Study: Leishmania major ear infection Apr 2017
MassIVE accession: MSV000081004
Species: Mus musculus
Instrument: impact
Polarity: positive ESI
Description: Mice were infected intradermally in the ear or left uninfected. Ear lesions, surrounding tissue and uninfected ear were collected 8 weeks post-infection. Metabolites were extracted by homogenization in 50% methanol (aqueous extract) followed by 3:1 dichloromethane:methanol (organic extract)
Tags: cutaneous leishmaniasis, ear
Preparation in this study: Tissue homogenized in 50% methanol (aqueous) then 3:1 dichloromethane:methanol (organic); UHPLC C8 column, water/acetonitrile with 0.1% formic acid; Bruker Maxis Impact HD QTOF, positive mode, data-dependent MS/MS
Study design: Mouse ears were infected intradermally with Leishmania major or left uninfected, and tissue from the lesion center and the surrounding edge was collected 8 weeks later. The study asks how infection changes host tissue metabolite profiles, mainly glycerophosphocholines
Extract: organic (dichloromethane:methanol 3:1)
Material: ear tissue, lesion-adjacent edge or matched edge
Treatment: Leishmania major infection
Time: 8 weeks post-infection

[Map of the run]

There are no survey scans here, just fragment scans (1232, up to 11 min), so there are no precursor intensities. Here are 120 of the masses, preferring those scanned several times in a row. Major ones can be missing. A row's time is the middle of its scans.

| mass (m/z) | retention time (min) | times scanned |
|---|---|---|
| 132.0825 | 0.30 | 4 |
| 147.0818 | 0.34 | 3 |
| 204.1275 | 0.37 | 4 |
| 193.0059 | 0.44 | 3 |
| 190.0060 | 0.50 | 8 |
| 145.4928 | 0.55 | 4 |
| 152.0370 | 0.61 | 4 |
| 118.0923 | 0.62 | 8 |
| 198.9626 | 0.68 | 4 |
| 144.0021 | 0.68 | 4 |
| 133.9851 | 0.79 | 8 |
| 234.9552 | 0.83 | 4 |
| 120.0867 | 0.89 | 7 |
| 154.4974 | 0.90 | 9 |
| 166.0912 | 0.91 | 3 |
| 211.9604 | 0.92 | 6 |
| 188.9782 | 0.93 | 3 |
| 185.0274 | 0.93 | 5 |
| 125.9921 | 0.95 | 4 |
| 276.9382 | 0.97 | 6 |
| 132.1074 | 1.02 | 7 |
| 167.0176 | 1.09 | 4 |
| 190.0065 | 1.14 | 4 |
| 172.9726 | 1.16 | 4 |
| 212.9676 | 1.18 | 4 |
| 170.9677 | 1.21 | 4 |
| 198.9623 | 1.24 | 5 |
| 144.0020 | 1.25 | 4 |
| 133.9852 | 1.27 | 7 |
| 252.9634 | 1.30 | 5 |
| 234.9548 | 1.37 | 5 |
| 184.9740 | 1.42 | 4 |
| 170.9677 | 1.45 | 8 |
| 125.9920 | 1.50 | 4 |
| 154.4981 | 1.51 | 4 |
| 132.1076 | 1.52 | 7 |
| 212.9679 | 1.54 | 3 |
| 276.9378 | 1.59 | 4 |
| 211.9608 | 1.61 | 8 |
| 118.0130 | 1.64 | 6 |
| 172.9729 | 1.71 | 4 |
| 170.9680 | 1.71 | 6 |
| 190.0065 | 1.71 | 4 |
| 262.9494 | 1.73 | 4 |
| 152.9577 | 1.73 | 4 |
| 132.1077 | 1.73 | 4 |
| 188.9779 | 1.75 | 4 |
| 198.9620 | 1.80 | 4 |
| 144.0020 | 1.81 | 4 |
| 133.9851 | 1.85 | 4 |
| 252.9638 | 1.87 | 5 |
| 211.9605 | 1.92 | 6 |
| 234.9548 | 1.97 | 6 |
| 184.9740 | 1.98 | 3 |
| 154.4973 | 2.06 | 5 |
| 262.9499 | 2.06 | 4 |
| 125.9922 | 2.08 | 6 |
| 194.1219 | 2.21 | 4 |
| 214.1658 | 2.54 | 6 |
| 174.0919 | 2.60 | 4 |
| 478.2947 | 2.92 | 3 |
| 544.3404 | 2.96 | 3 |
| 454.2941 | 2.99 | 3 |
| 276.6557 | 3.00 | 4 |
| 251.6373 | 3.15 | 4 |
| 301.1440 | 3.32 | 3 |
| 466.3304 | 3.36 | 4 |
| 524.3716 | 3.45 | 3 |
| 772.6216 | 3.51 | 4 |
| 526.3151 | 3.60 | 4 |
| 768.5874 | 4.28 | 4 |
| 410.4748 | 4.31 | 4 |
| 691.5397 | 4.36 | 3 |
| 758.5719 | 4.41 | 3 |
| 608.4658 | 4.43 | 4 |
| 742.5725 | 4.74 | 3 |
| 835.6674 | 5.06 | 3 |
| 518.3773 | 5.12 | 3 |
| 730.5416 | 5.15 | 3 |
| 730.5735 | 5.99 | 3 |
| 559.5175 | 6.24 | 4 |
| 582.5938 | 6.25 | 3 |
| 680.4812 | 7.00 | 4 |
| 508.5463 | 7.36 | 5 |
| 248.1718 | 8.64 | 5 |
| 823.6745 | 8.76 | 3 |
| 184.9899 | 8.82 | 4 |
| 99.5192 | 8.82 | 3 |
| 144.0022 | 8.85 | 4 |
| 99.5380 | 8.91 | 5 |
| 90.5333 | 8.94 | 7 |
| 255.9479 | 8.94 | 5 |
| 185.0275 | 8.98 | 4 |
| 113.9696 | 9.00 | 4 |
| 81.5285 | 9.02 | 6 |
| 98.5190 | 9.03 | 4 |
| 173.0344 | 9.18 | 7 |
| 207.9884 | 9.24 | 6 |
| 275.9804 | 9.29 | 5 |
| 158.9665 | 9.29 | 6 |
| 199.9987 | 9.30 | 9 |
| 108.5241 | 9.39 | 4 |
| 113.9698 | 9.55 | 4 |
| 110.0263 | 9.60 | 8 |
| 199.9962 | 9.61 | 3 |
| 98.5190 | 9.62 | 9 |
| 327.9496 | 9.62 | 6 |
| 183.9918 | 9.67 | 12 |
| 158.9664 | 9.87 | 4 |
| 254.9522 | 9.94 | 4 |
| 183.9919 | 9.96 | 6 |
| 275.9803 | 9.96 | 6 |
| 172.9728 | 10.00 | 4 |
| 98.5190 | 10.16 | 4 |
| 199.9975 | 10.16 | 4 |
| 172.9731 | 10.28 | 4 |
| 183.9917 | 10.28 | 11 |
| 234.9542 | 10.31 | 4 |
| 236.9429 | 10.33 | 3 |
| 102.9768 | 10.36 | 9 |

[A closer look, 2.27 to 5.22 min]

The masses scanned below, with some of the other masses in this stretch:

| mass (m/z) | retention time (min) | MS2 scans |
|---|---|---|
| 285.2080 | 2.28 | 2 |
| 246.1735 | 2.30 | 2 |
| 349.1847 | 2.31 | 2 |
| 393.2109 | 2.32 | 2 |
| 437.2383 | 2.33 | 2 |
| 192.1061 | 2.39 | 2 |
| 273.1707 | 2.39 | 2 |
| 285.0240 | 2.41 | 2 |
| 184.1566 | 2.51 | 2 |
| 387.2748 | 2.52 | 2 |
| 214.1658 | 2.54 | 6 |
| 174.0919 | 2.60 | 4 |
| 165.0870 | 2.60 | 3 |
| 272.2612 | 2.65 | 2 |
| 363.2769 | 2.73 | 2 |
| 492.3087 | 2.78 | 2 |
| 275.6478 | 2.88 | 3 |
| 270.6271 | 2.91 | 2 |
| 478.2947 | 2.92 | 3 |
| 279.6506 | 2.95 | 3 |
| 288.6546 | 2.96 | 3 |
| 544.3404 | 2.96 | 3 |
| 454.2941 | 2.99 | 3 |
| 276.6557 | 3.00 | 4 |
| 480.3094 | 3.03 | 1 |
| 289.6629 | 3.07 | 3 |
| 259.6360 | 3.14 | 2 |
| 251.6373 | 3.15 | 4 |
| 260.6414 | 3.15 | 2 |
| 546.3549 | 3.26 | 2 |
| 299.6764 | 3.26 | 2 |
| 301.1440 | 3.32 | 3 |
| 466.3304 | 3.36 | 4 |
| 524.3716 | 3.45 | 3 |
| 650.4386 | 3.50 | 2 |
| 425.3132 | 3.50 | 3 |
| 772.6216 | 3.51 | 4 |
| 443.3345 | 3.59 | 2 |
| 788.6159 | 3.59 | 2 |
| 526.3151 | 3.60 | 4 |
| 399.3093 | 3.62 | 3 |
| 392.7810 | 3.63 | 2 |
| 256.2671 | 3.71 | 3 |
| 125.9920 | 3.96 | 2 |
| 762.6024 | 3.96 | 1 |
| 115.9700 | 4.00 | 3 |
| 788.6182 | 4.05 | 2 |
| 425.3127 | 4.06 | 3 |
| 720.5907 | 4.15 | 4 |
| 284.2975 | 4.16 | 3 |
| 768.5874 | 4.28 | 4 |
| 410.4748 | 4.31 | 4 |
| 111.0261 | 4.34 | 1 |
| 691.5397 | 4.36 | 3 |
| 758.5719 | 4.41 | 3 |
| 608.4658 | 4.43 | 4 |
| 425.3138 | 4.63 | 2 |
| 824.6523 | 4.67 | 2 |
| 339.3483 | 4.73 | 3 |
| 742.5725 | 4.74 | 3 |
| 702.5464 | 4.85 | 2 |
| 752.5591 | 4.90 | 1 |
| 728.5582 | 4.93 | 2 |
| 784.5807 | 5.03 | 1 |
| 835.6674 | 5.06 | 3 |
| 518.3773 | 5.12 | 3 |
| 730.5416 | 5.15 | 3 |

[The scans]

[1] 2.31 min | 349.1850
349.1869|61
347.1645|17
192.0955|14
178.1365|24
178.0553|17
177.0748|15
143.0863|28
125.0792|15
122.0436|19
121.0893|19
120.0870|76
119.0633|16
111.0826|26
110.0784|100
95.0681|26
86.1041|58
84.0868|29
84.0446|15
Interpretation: No annotation.

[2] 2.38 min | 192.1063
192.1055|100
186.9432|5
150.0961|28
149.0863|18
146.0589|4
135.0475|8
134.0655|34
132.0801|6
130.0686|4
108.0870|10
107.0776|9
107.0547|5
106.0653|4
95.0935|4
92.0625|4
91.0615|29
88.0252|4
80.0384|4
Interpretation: Precursor loses C2H2O to 150.0961.

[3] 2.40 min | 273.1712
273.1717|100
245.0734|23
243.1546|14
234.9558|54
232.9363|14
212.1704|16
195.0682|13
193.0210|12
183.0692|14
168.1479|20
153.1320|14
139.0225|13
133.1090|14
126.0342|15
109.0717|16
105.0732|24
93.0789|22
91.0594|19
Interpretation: Unassigned.

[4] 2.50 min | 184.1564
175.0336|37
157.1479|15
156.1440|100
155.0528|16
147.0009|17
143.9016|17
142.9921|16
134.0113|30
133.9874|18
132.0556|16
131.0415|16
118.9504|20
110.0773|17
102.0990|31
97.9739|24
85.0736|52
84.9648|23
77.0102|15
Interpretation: No confident match or formula.

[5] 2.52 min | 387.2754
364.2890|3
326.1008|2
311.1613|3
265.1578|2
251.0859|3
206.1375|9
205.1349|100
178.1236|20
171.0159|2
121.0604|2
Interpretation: Fragment formulas: 205.1349 C12H17N2O+, 178.1236 C11H16NO+. Best ion formula, uncertain: C20H36N4NaO2+. Estimated probability 0.78.

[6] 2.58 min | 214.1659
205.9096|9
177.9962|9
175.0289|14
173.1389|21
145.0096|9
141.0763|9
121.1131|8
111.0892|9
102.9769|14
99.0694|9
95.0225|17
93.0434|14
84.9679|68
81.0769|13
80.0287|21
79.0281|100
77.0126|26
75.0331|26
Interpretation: Unassigned.

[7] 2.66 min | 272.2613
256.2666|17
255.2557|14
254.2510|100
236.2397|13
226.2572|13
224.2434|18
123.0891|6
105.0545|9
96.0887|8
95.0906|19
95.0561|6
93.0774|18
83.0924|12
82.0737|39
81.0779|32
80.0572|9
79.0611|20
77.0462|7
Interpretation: Precursor loses H2O to 254.2510, 2 H2O to 236.2397, CH2O2 to 226.2572.

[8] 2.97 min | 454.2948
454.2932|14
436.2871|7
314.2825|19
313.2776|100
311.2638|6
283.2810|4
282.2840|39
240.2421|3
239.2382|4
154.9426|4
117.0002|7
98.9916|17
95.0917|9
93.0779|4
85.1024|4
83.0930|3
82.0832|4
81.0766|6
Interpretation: Assigned product ions: 436.2871 C21H43NO6P+, 313.2776 C19H37O3+, 239.2382 C16H31O+. Fragments are those of a lysophosphatidylethanolamine. Mass fits LPE 16:0, C21H44NO7P, as [M+H]+.

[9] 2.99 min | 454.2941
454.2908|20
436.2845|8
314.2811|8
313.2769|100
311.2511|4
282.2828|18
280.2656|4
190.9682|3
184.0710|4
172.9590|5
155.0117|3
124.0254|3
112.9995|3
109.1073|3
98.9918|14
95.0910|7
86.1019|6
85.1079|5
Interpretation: Fragments are those of a lysophosphatidylethanolamine. Mass fits LPE 16:0, C21H44NO7P, as [M+H]+.

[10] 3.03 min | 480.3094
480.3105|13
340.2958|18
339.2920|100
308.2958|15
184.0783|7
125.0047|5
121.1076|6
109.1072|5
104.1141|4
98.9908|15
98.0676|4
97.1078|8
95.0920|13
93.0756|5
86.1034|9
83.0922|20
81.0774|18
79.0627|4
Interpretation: Assigned ions: 339.2920 C21H39O3+, 308.2958 C20H38NO+. The ion is C23H47NO7P+. Estimated probability 0.99. Class: Glycerophospholipids.

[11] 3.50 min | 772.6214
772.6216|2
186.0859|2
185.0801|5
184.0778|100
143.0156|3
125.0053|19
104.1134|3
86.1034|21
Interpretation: Likely formula C44H86NO7P ([M+H]+, ion C44H87NO7P+). Estimated probability 0.90. Class: Glycerophospholipids. This scan alone may not settle the call.

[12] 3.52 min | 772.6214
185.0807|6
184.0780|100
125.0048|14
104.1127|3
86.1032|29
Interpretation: [M+H]+ of PC O-36:2, C44H86NO7P. Estimated probability 0.91.

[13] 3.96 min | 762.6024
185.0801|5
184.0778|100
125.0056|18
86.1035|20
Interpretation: Likely formula C42H84NO8P ([M+H]+, ion C42H85NO8P+). Estimated probability 0.97. Class: Glycerophospholipids.

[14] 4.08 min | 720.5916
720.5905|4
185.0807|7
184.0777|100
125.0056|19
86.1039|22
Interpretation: [M+H]+ of PC O-32:0, C40H82NO7P. Estimated probability 0.90.

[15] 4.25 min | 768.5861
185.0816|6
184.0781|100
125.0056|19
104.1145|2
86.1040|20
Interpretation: The ion is C44H83NO7P+. Estimated probability 0.96. Class: Glycerophospholipids.

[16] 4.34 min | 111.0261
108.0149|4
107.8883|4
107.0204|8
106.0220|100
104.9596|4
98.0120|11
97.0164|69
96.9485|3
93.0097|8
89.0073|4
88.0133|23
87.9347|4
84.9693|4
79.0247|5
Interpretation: Best ion formula, uncertain: C6H7S+. Much of the strong signal is not assigned to this ion.

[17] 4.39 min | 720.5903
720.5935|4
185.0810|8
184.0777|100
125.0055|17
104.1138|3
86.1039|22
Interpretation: [M+H]+ of PC O-32:0, C40H82NO7P. Estimated probability 0.90.

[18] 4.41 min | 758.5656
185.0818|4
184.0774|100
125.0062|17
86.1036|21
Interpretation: Tentatively the lipid PC 34:2 (C42H80NO8P, [M+H]+). Estimated probability 0.52.

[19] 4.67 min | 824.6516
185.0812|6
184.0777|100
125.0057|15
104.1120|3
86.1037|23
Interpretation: Tentatively the lipid PC O-40:4 (C48H90NO7P, [M+H]+). This scan alone may not settle the call. Estimated probability 0.68.

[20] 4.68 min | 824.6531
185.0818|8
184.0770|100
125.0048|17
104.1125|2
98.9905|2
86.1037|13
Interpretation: [M+H]+ of PC O-40:4, C48H90NO7P. Estimated probability 0.91.

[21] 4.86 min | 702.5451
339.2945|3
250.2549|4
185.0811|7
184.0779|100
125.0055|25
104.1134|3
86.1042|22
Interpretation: Likely formula C39H75NO9 ([M+H]+, ion C39H76NO9+). This scan alone may not settle the call. Estimated probability 0.80.

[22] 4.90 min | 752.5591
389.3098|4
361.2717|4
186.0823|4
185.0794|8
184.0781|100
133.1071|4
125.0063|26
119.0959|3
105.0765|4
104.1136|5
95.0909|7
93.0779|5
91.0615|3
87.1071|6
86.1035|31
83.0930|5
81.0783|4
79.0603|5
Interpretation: Likely formula C43H78NO7P ([M+H]+, ion C43H79NO7P+). Estimated probability 0.82. Class: Glycerophospholipids.

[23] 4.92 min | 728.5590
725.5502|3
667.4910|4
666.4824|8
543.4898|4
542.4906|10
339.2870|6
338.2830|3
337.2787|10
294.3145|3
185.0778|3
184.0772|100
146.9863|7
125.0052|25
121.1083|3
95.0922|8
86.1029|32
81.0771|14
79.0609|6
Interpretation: Fragments: 543.4898 C33H68O3P+, 184.0772 C12H10NO+, 146.9863 C4H4O4P+. Likely formula C41H78NO7P ([M+H]+, ion C41H79NO7P+). Estimated probability 0.75. Class: Glycerophospholipids.

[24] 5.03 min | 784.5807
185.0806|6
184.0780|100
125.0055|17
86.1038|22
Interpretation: Likely formula C44H82NO8P ([M+H]+, ion C44H83NO8P+). Estimated probability 0.93. Class: Glycerophospholipids.

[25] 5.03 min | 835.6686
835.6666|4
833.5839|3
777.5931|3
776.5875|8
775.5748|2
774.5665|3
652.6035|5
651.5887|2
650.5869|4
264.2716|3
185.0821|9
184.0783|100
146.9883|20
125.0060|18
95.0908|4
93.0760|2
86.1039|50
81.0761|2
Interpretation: Likely formula C49H91N2O6P ([M+H]+, ion C49H92N2O6P+). Estimated probability 0.81. Class: Sphingolipids.

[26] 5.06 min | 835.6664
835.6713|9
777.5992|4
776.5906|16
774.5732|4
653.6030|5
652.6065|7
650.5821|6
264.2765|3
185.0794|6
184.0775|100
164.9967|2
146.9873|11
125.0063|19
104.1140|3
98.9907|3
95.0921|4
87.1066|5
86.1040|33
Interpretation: Likely the lipid SM 44:5;O2 (C49H91N2O6P, [M+H]+). Estimated probability 0.75.

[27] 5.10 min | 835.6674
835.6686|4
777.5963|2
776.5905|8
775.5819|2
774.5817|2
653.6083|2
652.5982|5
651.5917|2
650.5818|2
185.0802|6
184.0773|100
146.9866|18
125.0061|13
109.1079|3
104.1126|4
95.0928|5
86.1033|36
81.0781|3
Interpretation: Likely formula C49H91N2O6P ([M+H]+, ion C49H92N2O6P+). Estimated probability 0.75. Class: Sphingolipids.

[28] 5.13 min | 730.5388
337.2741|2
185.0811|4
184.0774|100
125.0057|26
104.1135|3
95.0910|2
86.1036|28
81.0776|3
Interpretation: [M+H]+ of PC 32:2, C40H76NO8P. Estimated probability 0.95.

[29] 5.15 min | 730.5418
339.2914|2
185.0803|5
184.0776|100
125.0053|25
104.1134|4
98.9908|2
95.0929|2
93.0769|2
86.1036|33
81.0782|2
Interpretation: Likely the lipid PC 32:2 (C40H76NO8P, [M+H]+). This scan alone may not settle the call. Estimated probability 0.89.

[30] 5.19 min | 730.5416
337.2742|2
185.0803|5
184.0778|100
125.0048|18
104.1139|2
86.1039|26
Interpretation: Likely formula C40H76NO8P ([M+H]+, ion C40H77NO8P+). Estimated probability 0.87. Class: Glycerophospholipids. This scan alone may not settle the call.

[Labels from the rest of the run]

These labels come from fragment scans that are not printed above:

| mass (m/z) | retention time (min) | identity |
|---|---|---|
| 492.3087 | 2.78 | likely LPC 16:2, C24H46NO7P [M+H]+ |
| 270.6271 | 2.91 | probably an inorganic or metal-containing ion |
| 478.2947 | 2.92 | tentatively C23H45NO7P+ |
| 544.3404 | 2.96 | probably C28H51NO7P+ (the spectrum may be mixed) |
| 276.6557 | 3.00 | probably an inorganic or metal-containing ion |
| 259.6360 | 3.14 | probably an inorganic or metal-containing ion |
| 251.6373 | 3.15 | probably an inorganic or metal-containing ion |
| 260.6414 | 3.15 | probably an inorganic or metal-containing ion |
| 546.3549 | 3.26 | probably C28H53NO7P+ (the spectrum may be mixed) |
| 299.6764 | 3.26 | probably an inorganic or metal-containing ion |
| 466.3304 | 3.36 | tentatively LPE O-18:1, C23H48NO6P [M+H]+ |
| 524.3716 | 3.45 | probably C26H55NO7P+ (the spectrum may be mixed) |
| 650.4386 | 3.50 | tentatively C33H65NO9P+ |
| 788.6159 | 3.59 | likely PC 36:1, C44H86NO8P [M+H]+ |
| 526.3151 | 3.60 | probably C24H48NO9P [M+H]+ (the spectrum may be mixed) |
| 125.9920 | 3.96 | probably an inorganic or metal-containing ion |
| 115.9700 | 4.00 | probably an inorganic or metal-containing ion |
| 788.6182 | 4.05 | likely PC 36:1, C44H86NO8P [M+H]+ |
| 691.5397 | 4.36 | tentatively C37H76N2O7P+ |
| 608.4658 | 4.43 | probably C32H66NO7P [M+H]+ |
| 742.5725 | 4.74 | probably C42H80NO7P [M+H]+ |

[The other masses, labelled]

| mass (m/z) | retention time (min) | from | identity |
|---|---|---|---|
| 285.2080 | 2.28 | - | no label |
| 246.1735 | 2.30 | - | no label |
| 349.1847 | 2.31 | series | likely an ethoxylated polymer, in a series 44.026 Da apart in neutral mass |
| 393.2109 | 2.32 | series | likely an ethoxylated polymer, in a series 44.026 Da apart in neutral mass |
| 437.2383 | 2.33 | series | likely an ethoxylated polymer, in a series 44.026 Da apart in neutral mass |
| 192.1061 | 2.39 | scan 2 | no label |
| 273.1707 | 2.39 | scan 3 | no label |
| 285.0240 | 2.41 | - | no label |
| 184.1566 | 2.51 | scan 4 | no label |
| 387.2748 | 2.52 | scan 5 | tentatively C20H36N4NaO2+ |
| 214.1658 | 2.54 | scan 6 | no label |
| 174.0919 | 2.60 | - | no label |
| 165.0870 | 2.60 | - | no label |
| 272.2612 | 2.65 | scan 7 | no label |
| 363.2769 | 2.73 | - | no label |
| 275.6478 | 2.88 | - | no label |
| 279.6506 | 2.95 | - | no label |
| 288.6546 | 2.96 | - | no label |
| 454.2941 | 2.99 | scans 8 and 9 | LPE 16:0, C21H44NO7P [M+H]+ |
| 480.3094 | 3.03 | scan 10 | C23H47NO7P+ |
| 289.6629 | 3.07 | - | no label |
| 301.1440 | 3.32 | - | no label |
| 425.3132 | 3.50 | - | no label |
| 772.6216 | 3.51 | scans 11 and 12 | PC O-36:2, C44H86NO7P [M+H]+ |
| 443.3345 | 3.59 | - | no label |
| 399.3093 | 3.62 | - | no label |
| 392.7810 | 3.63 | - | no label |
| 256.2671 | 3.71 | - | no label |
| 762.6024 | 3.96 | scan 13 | probably C42H84NO8P [M+H]+ |
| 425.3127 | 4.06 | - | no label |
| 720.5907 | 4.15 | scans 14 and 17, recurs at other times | PC O-32:0, C40H82NO7P [M+H]+ (perhaps background, or a peak's tail) |
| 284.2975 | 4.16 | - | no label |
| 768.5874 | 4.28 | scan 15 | C44H83NO7P+ |
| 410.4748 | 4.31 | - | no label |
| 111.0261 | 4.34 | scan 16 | tentatively C6H7S+ (the spectrum may be mixed) |
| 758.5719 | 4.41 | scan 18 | tentatively PC 34:2, C42H80NO8P [M+H]+ |
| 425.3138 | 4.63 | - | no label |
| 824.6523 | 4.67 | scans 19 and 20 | PC O-40:4, C48H90NO7P [M+H]+ |
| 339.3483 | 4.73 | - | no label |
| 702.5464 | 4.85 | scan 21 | probably C39H75NO9 [M+H]+ |
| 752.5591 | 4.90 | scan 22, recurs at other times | probably C43H78NO7P [M+H]+ (perhaps background, or a peak's tail) |
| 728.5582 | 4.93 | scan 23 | probably C41H78NO7P [M+H]+ |
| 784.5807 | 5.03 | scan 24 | probably C44H82NO8P [M+H]+ |
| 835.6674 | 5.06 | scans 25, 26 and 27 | likely SM 44:5;O2, C49H91N2O6P [M+H]+ |
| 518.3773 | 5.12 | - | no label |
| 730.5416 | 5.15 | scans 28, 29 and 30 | PC 32:2, C40H76NO8P [M+H]+ |